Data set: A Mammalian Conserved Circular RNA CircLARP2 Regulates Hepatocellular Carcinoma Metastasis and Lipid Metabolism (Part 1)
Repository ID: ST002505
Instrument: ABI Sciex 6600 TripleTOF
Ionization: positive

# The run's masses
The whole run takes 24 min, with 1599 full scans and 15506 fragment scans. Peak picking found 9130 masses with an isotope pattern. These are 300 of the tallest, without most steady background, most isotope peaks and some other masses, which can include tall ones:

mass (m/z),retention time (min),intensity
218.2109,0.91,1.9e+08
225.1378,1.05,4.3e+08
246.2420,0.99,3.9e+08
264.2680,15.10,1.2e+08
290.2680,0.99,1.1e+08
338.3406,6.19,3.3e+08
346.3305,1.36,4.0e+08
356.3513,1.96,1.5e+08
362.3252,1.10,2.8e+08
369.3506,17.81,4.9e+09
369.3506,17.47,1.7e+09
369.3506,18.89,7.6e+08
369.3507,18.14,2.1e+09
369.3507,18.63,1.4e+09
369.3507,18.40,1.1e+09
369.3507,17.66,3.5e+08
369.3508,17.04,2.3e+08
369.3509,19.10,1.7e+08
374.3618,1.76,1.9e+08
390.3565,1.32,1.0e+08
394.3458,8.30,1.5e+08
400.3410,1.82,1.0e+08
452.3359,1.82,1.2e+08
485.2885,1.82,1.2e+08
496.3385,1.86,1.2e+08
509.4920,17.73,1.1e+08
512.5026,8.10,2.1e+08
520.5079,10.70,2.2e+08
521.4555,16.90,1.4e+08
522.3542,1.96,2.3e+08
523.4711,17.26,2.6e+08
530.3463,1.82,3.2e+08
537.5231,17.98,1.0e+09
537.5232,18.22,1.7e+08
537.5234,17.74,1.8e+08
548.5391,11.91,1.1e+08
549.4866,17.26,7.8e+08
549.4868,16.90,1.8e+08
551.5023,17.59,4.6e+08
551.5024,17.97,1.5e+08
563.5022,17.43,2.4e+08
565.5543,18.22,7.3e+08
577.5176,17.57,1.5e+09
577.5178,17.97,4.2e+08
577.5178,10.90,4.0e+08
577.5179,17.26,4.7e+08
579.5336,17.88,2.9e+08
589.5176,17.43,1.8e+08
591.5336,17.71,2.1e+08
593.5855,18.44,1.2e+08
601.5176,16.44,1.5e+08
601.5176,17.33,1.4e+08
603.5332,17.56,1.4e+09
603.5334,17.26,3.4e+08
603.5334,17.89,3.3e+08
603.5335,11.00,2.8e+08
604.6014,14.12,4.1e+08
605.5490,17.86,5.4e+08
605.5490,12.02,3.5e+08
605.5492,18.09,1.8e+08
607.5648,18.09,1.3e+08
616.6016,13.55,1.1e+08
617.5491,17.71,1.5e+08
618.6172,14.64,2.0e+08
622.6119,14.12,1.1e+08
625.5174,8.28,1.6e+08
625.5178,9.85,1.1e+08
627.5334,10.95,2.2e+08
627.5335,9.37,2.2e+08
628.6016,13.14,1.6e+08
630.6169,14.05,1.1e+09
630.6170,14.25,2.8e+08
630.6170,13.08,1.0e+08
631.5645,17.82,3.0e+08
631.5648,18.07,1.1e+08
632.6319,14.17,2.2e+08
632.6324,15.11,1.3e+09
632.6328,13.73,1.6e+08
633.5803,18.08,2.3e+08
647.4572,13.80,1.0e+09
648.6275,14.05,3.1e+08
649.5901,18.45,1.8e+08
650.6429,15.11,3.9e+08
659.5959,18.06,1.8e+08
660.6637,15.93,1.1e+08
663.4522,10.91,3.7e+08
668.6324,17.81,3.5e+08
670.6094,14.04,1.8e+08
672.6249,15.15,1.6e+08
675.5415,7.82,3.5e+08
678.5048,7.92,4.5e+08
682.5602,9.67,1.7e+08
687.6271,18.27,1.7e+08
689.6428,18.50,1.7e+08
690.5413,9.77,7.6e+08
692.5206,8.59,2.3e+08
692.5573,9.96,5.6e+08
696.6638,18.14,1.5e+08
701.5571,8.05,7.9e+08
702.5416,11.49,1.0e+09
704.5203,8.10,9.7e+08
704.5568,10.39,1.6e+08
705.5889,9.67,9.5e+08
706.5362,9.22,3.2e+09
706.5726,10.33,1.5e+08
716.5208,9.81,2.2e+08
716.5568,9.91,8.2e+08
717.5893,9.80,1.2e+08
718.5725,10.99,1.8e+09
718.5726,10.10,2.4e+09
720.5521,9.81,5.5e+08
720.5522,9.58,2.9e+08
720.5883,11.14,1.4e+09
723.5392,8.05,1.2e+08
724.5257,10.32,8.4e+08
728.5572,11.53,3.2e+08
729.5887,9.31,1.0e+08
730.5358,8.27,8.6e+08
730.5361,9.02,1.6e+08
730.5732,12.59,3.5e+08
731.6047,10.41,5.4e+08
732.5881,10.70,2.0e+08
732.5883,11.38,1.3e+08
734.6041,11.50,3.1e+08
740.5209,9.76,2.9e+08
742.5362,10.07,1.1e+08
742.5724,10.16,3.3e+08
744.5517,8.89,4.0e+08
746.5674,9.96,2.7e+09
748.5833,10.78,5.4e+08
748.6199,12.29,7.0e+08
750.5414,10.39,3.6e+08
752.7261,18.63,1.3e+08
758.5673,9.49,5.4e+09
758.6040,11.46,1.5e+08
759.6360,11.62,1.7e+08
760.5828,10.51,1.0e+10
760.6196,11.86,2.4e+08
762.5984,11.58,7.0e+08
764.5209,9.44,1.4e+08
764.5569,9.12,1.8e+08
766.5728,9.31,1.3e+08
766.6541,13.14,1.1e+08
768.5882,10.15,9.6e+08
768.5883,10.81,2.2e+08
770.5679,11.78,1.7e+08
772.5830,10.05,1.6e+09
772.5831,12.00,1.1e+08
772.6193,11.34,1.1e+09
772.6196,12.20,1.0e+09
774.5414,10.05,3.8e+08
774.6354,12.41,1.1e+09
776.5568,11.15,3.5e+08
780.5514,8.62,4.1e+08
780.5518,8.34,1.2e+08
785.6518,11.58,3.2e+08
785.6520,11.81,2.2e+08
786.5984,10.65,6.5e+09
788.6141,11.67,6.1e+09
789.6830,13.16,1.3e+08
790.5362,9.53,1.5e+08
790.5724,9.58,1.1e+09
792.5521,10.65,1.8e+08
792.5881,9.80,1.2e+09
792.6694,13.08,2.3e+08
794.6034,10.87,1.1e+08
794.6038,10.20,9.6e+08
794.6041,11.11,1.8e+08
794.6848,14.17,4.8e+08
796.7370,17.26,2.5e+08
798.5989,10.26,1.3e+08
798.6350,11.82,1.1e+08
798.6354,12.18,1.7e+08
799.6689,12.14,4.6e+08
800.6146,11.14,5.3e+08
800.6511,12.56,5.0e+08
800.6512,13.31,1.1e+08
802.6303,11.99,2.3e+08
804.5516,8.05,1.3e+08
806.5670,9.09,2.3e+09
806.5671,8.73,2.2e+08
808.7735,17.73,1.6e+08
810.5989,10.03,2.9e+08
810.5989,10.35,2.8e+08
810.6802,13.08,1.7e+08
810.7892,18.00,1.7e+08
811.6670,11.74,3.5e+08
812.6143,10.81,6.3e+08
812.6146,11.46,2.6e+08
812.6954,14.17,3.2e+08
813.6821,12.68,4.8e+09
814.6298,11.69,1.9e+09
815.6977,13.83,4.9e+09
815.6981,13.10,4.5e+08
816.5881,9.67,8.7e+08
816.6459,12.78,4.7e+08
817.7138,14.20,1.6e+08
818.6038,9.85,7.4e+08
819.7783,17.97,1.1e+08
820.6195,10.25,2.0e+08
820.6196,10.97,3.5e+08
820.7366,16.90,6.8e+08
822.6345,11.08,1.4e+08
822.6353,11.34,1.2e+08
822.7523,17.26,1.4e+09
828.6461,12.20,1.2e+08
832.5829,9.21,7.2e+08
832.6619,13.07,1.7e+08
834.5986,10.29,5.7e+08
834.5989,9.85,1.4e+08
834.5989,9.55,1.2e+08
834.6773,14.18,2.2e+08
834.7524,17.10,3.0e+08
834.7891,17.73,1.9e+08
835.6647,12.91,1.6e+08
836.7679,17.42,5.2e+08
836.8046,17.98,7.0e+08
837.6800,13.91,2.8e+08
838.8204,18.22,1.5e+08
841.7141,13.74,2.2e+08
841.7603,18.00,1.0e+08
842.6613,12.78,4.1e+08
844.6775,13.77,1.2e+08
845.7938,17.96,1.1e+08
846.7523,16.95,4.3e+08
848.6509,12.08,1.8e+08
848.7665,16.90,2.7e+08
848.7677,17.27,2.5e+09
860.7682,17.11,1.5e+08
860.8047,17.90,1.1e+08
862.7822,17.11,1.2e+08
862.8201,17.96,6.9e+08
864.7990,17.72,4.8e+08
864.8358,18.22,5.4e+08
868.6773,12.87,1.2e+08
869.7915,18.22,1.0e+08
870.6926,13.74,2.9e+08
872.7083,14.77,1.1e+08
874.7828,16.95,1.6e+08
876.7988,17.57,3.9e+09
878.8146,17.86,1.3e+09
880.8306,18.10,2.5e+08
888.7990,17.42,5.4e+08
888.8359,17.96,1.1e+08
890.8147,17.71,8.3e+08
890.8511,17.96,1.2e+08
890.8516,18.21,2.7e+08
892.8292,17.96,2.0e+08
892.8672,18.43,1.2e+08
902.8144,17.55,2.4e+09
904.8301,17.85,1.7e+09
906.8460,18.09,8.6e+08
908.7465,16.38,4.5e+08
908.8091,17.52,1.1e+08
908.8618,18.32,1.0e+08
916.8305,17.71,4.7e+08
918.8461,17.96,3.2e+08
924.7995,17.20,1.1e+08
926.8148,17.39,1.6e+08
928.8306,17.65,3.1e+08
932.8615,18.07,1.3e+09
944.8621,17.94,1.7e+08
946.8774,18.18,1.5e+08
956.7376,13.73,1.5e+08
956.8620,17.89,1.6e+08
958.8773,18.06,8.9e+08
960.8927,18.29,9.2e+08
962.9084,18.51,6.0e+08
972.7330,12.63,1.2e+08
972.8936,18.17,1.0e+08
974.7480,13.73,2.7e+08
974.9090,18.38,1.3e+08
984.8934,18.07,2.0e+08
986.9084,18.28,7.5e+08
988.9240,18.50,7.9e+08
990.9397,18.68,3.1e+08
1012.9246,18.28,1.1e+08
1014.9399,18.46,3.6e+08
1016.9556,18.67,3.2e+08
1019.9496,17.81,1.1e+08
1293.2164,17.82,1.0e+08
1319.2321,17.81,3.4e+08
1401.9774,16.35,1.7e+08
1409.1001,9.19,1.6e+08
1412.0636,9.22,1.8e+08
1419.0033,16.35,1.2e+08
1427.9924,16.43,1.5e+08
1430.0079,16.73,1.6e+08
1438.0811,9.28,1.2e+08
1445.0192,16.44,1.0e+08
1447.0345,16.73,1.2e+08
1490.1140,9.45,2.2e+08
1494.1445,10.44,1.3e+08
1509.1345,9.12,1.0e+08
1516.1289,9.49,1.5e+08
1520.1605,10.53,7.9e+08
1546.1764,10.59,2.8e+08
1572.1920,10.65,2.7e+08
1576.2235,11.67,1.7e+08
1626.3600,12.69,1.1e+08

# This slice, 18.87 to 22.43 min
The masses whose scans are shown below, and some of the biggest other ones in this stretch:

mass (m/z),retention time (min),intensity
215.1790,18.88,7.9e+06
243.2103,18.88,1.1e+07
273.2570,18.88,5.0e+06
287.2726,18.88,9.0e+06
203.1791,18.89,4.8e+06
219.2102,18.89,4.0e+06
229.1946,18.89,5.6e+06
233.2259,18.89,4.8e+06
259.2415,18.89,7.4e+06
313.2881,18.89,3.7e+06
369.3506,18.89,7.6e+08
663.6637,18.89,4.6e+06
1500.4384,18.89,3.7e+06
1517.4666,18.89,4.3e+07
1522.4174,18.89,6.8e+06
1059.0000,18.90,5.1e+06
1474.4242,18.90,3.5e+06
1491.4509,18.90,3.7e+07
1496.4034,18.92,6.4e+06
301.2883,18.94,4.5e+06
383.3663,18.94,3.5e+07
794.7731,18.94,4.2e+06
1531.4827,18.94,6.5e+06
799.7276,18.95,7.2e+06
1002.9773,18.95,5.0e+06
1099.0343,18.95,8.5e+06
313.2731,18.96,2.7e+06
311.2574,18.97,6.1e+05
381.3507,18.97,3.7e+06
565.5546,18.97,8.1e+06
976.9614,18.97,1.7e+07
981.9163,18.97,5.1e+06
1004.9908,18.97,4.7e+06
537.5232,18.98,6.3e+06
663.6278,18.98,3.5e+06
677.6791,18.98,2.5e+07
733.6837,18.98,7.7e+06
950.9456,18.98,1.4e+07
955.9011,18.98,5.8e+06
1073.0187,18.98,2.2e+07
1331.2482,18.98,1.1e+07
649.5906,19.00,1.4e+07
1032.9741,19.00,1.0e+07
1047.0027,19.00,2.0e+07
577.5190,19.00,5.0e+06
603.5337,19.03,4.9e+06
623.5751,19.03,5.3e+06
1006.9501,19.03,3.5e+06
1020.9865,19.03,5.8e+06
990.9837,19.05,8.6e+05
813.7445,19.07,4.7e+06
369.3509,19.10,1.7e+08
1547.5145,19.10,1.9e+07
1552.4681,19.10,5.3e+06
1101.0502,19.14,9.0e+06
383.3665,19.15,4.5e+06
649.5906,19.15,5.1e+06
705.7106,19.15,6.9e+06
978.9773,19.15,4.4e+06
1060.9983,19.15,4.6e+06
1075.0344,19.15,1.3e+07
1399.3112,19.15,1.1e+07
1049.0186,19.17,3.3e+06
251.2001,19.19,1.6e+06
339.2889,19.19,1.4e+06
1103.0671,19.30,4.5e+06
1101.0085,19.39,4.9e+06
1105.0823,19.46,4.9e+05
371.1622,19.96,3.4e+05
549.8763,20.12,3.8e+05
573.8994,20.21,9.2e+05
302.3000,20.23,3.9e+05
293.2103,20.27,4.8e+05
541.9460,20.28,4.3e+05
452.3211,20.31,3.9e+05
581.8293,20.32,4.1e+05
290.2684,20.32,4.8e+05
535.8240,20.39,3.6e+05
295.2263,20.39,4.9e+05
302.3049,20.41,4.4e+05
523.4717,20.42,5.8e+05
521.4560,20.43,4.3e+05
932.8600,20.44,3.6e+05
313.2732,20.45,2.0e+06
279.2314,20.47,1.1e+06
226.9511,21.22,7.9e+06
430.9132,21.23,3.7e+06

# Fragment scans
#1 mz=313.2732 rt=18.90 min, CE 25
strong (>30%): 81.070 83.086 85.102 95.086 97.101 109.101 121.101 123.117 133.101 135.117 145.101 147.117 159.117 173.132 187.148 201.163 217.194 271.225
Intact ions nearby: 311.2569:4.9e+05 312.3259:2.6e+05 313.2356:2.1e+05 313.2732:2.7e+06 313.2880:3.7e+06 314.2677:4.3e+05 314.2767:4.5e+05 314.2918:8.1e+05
Tentative composition C19H37O3+. This scan alone may not settle the call. Estimated probability 0.80. The spectrum may be mixed.
Peaks: 217.194 C16H25+; 159.117 C12H15+; 147.117 C11H15+; 145.101 C11H13+; 135.117 C10H15+; 133.101 C10H13+; 123.117 C9H15+; 121.101 C9H13+; 109.101 C8H13+; 97.101 C7H13+; 95.086 C7H11+; 85.102 C6H13+; 83.086 C6H11+; 81.070 C6H9+

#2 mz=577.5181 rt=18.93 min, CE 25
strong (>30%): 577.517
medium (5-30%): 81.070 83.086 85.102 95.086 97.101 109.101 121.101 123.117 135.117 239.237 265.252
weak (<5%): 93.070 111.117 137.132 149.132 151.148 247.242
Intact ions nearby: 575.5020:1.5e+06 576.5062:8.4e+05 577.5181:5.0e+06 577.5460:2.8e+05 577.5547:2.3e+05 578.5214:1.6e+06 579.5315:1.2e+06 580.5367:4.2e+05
The ion is C37H69O4+. Estimated probability 1.00. Likely class: Glycerolipids.
Peaks: 577.517 precursor; 265.252 C18H33O+; 247.242 C18H31+; 239.237 C16H31O+; 151.148 C11H19+; 149.132 C11H17+; 137.132 C10H17+; 135.117 C10H15+; 123.117 C9H15+; 121.101 C9H13+; 111.117 C8H15+; 109.101 C8H13+; 97.101 C7H13+; 95.086 C7H11+; 93.070 C7H9+; 85.102 C6H13+; 83.086 C6H11+; 81.070 C6H9+

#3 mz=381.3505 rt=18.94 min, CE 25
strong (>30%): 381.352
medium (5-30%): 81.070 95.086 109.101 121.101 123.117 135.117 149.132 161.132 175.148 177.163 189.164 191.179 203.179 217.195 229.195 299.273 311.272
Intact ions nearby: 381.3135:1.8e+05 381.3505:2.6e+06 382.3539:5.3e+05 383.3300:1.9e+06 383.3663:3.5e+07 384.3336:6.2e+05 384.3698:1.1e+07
The ion is C28H45+. Estimated probability 0.98.
Peaks: 381.352 precursor; 299.273 C22H35+ (C6H10 lost); 229.195 C17H25+; 217.195 C16H25+; 203.179 C15H23+; 191.179 C14H23+; 189.164 C14H21+; 177.163 C13H21+; 175.148 C13H19+; 161.132 C12H17+; 149.132 C11H17+; 135.117 C10H15+; 123.117 C9H15+; 121.101 C9H13+; 109.101 C8H13+; 95.086 C7H11+; 81.070 C6H9+

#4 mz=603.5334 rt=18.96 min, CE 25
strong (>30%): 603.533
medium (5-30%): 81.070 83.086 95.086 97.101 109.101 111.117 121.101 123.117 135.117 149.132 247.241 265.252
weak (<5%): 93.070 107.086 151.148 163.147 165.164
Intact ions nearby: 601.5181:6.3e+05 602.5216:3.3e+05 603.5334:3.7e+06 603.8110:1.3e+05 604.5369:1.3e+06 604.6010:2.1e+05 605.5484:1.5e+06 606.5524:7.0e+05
The ion is C39H71O4+. Estimated probability 1.00. Likely class: Glycerolipids.
Peaks: 603.533 precursor; 265.252 C18H33O+; 247.241 C18H31+; 165.164 C12H21+; 163.147 C12H19+; 151.148 C11H19+; 149.132 C11H17+; 135.117 C10H15+; 123.117 C9H15+; 121.101 C9H13+; 111.117 C8H15+; 109.101 C8H13+; 107.086 C8H11+; 97.101 C7H13+; 95.086 C7H11+; 93.070 C7H9+; 83.086 C6H11+; 81.070 C6H9+

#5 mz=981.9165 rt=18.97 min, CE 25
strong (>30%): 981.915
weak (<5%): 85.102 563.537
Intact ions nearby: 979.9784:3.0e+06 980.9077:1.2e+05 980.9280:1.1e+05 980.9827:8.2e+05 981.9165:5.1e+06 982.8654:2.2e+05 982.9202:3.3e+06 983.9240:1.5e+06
Tentative composition C63H122NaO5+.
Peaks: 981.915 precursor; 563.537 C35H72NaO3+; 85.102 C6H13+

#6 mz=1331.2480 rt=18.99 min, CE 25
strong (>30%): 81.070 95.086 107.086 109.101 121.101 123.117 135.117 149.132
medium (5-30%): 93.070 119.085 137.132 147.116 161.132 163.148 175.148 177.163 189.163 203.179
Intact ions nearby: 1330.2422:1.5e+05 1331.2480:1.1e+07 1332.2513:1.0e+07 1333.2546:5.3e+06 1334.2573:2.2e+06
By mass alone: 163.148 C12H19+, 161.132 C12H17+, 149.132 C11H17+, 147.116 C11H15+, 137.132 C10H17+, 135.117 C10H15+, 123.117 C9H15+, 121.101 C9H13+, 119.085 C9H11+, 109.101 C8H13+, 107.086 C8H11+, 95.086 C7H11+, 93.070 C7H9+, 81.070 C6H9+.

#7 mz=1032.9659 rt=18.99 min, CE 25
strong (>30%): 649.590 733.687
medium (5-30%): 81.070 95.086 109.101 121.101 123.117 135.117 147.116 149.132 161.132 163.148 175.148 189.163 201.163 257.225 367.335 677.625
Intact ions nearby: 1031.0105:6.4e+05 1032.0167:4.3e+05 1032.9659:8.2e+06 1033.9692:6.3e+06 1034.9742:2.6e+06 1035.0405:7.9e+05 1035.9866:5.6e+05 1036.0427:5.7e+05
Tentative composition C69H126NO4+. Estimated probability 0.59.
Peaks: 733.687 C51H89O2+; 677.625 C47H81O2+; 649.590 C45H77O2+; 201.163 C15H21+; 189.163 C14H21+; 175.148 C13H19+; 163.148 C12H19+; 161.132 C12H17+; 149.132 C11H17+; 147.116 C11H15+; 135.117 C10H15+; 123.117 C9H15+; 121.101 C9H13+; 109.101 C8H13+; 95.086 C7H11+; 81.070 C6H9+
Structure candidates for C69H122O4 [M+NH4]+, most likely first: CCCCCCCCC=CCCCCCCCCCCCCCC(=O)OC1CCC2(C)C(=CCC3C2CCC2(C)C(C(C)C(CCC(C)C)OC(=O)CCCCCCCC=CCCCCCCCC)CCC32)C1 (in silico) (0.05); CCCCCCCCC=CCCCCCCCC(=O)OCCCCCCCCC=CCCCCCCCCCCCCCC(=O)OC1CCC2(C)C(=CCC3C2CCC2(C)C(C(C)CCCC(C)C)CCC32)C1 (in silico) (0.04); CCCCCCCCC=CCCCCCCCCCCCCCC(=O)OC1CCC2(C)C(=CCC3C2CCC2(C)C(C(C)CCCC(C)COC(=O)CCCCCCCC=CCCCCCCCC)CCC32)C1 (in silico) (0.03); not listed (0.88)

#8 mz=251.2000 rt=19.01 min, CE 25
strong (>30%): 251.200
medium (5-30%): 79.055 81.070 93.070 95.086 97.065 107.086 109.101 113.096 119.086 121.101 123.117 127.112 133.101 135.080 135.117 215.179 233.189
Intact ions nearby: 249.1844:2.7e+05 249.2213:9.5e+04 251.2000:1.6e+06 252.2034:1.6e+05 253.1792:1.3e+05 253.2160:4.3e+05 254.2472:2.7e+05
The ion is C16H27O2+. Estimated probability 1.00.
Peaks: 251.200 precursor; 233.189 C16H25O+ (H2O lost); 215.179 C16H23+ (2 H2O lost); 135.117 C10H15+; 135.080 C9H11O+; 133.101 C10H13+; 127.112 C8H15O+; 123.117 C9H15+; 121.101 C9H13+; 119.086 C9H11+; 113.096 C7H13O+; 109.101 C8H13+; 107.086 C8H11+; 97.065 C6H9O+; 95.086 C7H11+; 93.070 C7H9+; 81.070 C6H9+; 79.055 C6H7+

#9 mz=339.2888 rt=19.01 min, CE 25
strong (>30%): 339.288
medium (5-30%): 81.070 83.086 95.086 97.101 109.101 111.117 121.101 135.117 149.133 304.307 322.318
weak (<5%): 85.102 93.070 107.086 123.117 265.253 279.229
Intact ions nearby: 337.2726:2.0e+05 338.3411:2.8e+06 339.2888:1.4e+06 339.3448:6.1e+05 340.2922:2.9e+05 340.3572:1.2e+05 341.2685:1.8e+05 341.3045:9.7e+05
The ion is C21H39O3+. Estimated probability 1.00.
Peaks: 339.288 precursor; 265.253 C18H33O+ (C3H6O2 lost); 149.133 C11H17+; 135.117 C10H15+; 123.117 C9H15+; 121.101 C9H13+; 111.117 C8H15+; 109.101 C8H13+; 107.086 C8H11+; 97.101 C7H13+; 95.086 C7H11+; 93.070 C7H9+; 85.102 C6H13+; 83.086 C6H11+; 81.070 C6H9+

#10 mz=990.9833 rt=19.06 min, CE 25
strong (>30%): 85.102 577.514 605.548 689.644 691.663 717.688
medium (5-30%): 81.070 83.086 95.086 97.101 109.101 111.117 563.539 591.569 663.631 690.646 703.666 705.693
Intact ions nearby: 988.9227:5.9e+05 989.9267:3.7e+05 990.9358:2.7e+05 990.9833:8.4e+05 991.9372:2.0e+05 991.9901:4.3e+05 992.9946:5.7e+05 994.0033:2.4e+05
By mass alone: 111.117 C8H15+, 109.101 C8H13+, 97.101 C7H13+, 95.086 C7H11+, 85.102 C6H13+, 83.086 C6H11+.

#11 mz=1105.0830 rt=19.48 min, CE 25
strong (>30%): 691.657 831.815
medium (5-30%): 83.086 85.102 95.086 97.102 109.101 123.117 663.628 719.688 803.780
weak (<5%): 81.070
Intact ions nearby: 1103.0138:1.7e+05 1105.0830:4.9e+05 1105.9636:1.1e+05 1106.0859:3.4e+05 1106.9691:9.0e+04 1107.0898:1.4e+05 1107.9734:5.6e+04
By mass alone: 123.117 C9H15+, 109.101 C8H13+, 97.102 C7H13+, 95.086 C7H11+, 85.102 C6H13+, 83.086 C6H11+.

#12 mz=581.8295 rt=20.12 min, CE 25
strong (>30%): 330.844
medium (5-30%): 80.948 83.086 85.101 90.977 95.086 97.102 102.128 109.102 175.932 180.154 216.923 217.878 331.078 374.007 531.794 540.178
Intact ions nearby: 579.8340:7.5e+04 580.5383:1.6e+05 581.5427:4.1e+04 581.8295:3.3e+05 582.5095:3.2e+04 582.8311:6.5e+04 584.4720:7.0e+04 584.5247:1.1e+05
By mass alone: 109.102 C8H13+, 102.128 C6H16N+, 97.102 C7H13+, 95.086 C7H11+, 85.101 C6H13+, 83.086 C6H11+.

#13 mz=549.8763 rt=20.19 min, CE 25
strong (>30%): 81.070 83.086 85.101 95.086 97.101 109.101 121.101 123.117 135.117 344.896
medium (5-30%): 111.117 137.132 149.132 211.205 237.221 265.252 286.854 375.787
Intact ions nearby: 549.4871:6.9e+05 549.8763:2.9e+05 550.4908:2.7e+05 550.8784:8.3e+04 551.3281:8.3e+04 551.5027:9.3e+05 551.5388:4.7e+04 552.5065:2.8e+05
By mass alone: 137.132 C10H17+, 135.117 C10H15+, 123.117 C9H15+, 121.101 C9H13+, 111.117 C8H15+, 109.101 C8H13+, 97.101 C7H13+, 95.086 C7H11+, 85.101 C6H13+, 83.086 C6H11+, 81.070 C6H9+. The spectrum may be mixed.

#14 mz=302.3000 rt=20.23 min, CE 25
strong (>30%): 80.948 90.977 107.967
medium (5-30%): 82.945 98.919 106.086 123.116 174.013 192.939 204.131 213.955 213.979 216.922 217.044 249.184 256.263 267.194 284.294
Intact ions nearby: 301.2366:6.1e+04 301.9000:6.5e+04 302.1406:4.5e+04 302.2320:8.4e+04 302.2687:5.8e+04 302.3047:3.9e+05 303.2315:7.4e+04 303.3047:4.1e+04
No confident match or formula.

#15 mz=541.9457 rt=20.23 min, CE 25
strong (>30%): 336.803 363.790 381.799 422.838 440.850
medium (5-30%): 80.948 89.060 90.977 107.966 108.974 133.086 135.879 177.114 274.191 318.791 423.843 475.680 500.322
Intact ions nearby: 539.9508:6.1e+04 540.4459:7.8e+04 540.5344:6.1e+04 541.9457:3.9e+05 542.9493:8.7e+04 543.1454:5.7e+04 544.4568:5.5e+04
Reads as inorganic or metal-containing ion. Estimated probability 0.80.

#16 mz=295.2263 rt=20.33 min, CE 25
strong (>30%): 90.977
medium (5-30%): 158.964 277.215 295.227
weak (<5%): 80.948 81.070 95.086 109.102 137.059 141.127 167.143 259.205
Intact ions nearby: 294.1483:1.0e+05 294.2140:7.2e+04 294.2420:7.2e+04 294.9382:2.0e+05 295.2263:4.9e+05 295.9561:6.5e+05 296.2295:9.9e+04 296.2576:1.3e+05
Likely formula C18H30O3 ([M+H]+, ion C18H31O3+). Much of the strong signal is not assigned to this ion.

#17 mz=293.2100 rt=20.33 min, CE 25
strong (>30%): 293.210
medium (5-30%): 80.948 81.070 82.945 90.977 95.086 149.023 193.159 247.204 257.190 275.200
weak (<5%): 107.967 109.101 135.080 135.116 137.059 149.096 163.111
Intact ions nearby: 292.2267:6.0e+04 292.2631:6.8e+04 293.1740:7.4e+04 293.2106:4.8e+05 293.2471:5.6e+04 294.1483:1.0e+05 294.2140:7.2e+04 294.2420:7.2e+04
Mass differences fit H2O to 275.200, 2 H2O to 257.190, CH2O2 to 247.204. By mass alone: 149.096 C10H13O+, 109.101 C8H13+, 95.086 C7H11+, 81.070 C6H9+.

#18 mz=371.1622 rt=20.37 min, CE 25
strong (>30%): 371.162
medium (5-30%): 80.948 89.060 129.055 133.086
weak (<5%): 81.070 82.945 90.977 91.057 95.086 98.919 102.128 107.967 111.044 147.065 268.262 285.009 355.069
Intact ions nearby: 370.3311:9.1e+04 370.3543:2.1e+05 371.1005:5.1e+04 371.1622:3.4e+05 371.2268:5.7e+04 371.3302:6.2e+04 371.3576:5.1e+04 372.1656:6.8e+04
By mass alone: 133.086 C6H13O3+, 129.055 C6H9O3+, 111.044 C6H7O2+, 102.128 C6H16N+, 95.086 C7H11+, 89.060 C4H9O2+, 81.070 C6H9+. The spectrum may be mixed.

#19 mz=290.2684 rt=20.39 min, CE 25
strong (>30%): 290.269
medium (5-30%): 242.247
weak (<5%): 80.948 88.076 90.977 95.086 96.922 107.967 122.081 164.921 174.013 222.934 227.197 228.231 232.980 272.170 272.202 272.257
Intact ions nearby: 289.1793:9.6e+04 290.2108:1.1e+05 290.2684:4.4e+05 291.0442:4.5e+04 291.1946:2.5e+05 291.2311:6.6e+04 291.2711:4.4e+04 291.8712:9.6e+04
Tentative composition C16H36NO3+. Estimated probability 0.60.
Peaks: 290.269 precursor; 242.247 C15H32NO+ (CH4O2 lost); 122.081 C4H12NO3+; 95.086 C7H11+; 88.076 C4H10NO+

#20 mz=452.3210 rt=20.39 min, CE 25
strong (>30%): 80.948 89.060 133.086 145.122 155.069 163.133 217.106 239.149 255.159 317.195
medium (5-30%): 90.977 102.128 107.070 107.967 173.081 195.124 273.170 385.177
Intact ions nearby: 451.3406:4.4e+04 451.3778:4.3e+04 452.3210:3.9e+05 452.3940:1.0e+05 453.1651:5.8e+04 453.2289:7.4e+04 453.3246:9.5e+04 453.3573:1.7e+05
[M+NH4]+ of C22H42O8; probably Bis[2-(2-butoxyethoxy)ethyl] hexandioate, CCCCOCCOCCOC(=O)CCCCC(=O)OCCOCCOCCCC or a near isomer. Estimated probability 0.86.
Peaks: 239.149 C10H23O6+; 217.106 C10H17O5+; 195.124 C8H19O5+; 173.081 C8H13O4+; 163.133 C8H19O3+; 155.069 C8H11O3+; 145.122 C8H17O2+; 133.086 C6H13O3+; 107.070 C4H11O3+; 89.060 C4H9O2+
Structure candidates for C22H42O8 [M+NH4]+, most likely first: Bis[2-(2-butoxyethoxy)ethyl] hexandioate, CCCCOCCOCCOC(=O)CCCCC(=O)OCCOCCOCCCC (0.33); bis[2-(2-butoxyethoxy)ethyl] 2-propylpropanedioate, CCCCOCCOCCOC(=O)C(CCC)C(=O)OCCOCCOCCCC (0.04); bis[2-[2-(2-methylpropoxy)ethoxy]ethyl] hexanedioate, CC(C)COCCOCCOC(=O)CCCCC(=O)OCCOCCOCC(C)C (0.04); bis[2-(2-butoxyethoxy)ethyl] 3-methylpentanedioate, CCCCOCCOCCOC(=O)CC(C)CC(=O)OCCOCCOCCCC (0.03); not listed (0.56)

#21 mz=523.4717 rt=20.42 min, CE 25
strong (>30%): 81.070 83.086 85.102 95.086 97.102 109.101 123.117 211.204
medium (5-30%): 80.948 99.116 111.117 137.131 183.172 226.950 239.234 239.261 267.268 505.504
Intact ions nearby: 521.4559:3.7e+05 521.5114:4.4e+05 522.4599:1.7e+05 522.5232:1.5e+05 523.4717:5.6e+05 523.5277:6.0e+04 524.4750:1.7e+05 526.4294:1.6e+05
Tentative formulas, best first: C33H63O4+, score 0.89. The first would be C33H62O4 as [M+H]+. Under C33H63O4+: fragments: 267.268 C18H35O+, 123.117 C9H15+, 111.117 C8H15+, 109.101 C8H13+, 99.116 C7H15+, 97.102 C7H13+, 95.086 C7H11+, 85.102 C6H13+, 83.086 C6H11+, 81.070 C6H9+.

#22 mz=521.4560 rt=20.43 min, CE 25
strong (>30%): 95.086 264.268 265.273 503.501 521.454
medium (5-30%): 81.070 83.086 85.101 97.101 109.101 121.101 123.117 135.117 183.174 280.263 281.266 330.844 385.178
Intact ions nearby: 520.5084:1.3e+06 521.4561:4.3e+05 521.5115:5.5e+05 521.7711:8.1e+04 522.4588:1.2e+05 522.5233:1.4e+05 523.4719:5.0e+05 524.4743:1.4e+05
By mass alone: 135.117 C10H15+, 123.117 C9H15+, 109.101 C8H13+, 97.101 C7H13+, 95.086 C7H11+, 85.101 C6H13+, 83.086 C6H11+, 81.070 C6H9+. The spectrum may be mixed.

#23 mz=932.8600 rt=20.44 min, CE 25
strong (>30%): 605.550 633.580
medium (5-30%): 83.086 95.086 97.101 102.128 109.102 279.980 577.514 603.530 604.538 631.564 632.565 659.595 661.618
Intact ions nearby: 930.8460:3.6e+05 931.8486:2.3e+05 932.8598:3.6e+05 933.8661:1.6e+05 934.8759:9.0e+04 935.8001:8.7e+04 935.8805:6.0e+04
The ion is C59H114NO6+.

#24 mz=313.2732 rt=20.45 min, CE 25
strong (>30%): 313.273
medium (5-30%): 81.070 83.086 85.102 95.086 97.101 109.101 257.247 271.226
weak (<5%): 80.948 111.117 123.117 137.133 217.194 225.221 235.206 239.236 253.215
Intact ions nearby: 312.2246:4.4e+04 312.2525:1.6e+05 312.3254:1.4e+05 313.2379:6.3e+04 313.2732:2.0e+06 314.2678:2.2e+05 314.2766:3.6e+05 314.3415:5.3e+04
The ion is C19H37O3+. Estimated probability 1.00.
Peaks: 313.273 precursor; 257.247 C16H33O2+ (C3H4O lost); 239.236 C16H31O+ (C3H6O2 lost); 235.206 C16H27O+; 225.221 C15H29O+ (C4H8O2 lost); 217.194 C16H25+; 137.133 C10H17+; 123.117 C9H15+; 111.117 C8H15+; 109.101 C8H13+; 97.101 C7H13+; 95.086 C7H11+; 85.102 C6H13+; 83.086 C6H11+; 81.070 C6H9+

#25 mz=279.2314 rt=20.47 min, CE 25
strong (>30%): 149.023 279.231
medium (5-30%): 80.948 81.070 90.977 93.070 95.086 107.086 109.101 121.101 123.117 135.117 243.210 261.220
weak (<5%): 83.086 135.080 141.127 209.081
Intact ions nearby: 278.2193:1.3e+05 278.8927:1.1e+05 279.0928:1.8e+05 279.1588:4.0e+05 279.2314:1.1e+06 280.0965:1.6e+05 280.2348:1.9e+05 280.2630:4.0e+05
The ion is C18H31O2+.

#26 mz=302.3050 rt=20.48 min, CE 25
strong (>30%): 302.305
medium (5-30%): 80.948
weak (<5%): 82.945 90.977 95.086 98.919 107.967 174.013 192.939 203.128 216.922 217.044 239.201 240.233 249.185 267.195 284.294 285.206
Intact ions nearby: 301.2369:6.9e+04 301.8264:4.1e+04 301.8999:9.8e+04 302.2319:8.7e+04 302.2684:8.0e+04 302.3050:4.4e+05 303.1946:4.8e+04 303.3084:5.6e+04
Tentative composition C18H40NO2+. This spectrum alone may not be enough to confirm it.

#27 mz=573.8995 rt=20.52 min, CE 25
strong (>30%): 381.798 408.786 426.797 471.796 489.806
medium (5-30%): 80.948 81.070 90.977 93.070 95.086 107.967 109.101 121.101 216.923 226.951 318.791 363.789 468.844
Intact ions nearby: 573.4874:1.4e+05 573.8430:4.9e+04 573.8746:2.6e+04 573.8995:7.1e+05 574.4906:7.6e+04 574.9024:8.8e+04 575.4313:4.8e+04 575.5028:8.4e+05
Reads as inorganic or metal-containing ion. Estimated probability 0.80.

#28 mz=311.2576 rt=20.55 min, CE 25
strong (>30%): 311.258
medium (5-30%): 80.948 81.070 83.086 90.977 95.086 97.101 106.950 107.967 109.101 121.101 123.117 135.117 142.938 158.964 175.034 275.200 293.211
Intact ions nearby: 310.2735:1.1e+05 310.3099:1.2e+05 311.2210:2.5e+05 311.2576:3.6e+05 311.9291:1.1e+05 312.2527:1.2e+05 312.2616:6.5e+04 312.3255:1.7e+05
Tentative composition C19H35O3+. Possibly formed in the source. The spectrum may be mixed.

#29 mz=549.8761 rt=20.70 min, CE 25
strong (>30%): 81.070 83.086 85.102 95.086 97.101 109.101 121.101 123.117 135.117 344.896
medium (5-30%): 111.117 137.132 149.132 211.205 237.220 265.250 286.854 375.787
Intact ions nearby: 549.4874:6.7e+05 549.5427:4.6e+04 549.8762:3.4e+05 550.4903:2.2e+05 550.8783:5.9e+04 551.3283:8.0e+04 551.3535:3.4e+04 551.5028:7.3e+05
By mass alone: 135.117 C10H15+, 123.117 C9H15+, 121.101 C9H13+, 111.117 C8H15+, 109.101 C8H13+, 97.101 C7H13+, 95.086 C7H11+, 85.102 C6H13+, 83.086 C6H11+, 81.070 C6H9+. The spectrum may be mixed.

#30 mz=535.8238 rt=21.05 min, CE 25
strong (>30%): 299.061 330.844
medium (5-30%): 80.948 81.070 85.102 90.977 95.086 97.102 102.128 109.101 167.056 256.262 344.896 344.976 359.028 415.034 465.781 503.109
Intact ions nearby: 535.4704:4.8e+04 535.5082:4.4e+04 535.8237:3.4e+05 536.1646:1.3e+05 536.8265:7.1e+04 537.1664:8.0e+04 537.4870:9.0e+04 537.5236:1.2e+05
By mass alone: 109.101 C8H13+, 102.128 C6H16N+, 97.102 C7H13+, 95.086 C7H11+, 85.102 C6H13+, 81.070 C6H9+.

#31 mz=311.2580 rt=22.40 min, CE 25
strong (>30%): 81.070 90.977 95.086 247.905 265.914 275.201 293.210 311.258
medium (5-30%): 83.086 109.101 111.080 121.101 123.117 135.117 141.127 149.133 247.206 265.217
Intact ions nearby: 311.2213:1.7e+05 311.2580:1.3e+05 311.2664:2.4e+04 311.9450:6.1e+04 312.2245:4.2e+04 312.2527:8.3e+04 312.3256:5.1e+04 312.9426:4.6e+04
The ion is C19H35O3+. Possibly formed in the source. The spectrum may be mixed.

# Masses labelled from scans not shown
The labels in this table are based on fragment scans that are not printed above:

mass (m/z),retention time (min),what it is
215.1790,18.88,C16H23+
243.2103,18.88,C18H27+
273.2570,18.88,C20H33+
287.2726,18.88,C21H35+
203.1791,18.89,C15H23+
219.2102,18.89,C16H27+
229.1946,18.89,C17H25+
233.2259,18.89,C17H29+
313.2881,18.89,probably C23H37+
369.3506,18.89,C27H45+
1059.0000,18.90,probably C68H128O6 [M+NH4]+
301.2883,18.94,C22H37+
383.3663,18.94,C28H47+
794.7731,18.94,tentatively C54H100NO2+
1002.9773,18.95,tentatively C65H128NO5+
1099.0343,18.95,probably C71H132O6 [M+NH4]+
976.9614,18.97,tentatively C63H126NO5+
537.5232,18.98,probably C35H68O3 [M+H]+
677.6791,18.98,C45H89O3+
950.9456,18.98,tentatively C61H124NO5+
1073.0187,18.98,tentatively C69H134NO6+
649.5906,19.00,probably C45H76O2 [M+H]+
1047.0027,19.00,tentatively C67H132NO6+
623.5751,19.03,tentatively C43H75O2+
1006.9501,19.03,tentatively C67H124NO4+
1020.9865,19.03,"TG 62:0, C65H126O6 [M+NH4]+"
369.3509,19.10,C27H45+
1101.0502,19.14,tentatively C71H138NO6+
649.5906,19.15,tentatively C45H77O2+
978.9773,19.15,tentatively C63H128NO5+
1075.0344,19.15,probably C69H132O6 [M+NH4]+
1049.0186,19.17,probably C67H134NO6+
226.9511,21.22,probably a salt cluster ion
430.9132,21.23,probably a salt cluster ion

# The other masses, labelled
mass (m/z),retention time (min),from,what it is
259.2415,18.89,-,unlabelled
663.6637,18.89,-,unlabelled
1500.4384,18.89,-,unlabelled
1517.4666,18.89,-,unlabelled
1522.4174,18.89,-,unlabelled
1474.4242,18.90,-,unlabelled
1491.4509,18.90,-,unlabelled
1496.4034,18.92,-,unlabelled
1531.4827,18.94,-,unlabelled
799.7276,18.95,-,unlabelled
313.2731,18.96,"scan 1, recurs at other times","tentatively C19H37O3+ (the spectrum may be mixed) (perhaps background, or a peak's tail)"
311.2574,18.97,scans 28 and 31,tentatively C19H35O3+ (the spectrum may be mixed)
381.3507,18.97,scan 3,C28H45+
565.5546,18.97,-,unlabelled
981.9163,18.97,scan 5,tentatively C63H122NaO5+
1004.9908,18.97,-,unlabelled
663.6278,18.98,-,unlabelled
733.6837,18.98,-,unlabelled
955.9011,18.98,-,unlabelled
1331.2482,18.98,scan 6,unlabelled
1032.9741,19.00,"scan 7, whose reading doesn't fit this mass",unlabelled
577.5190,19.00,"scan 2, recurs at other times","C37H69O4+ (perhaps background, or a peak's tail)"
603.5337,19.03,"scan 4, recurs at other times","C39H71O4+ (perhaps background, or a peak's tail)"
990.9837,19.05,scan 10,unlabelled
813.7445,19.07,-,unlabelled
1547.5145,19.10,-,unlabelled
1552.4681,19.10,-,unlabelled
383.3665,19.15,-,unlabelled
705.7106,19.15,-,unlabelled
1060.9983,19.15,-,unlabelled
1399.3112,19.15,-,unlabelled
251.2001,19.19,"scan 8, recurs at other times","C16H27O2+ (perhaps background, or a peak's tail)"
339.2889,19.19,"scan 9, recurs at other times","C21H39O3+ (perhaps background, or a peak's tail)"
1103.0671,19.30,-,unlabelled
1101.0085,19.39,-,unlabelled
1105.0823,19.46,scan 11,unlabelled
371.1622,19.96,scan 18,unlabelled
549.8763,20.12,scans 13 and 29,unlabelled
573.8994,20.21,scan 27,probably an inorganic or metal-containing ion
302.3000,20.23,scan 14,unlabelled
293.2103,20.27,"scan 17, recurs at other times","unlabelled (perhaps background, or a peak's tail)"
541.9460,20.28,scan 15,probably an inorganic or metal-containing ion
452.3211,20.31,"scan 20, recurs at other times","likely Bis[2-(2-butoxyethoxy)ethyl] hexandioate or an isomer, C22H42O8 [M+NH4]+, usually a lab contaminant (perhaps background, or a peak's tail)"
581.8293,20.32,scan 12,unlabelled
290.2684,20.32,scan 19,tentatively C16H36NO3+
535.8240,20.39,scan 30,unlabelled
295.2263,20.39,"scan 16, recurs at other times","probably C18H30O3 [M+H]+ (the spectrum may be mixed) (perhaps background, or a peak's tail)"
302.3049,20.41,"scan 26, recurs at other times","tentatively C18H40NO2+ (perhaps background, or a peak's tail)"
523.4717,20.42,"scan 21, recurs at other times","unlabelled (perhaps background, or a peak's tail)"
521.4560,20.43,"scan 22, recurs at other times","unlabelled (perhaps background, or a peak's tail)"
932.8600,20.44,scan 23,probably C59H114NO6+
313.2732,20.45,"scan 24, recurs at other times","C19H37O3+ (perhaps background, or a peak's tail)"
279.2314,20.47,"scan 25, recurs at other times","probably C18H31O2+ (perhaps background, or a peak's tail)"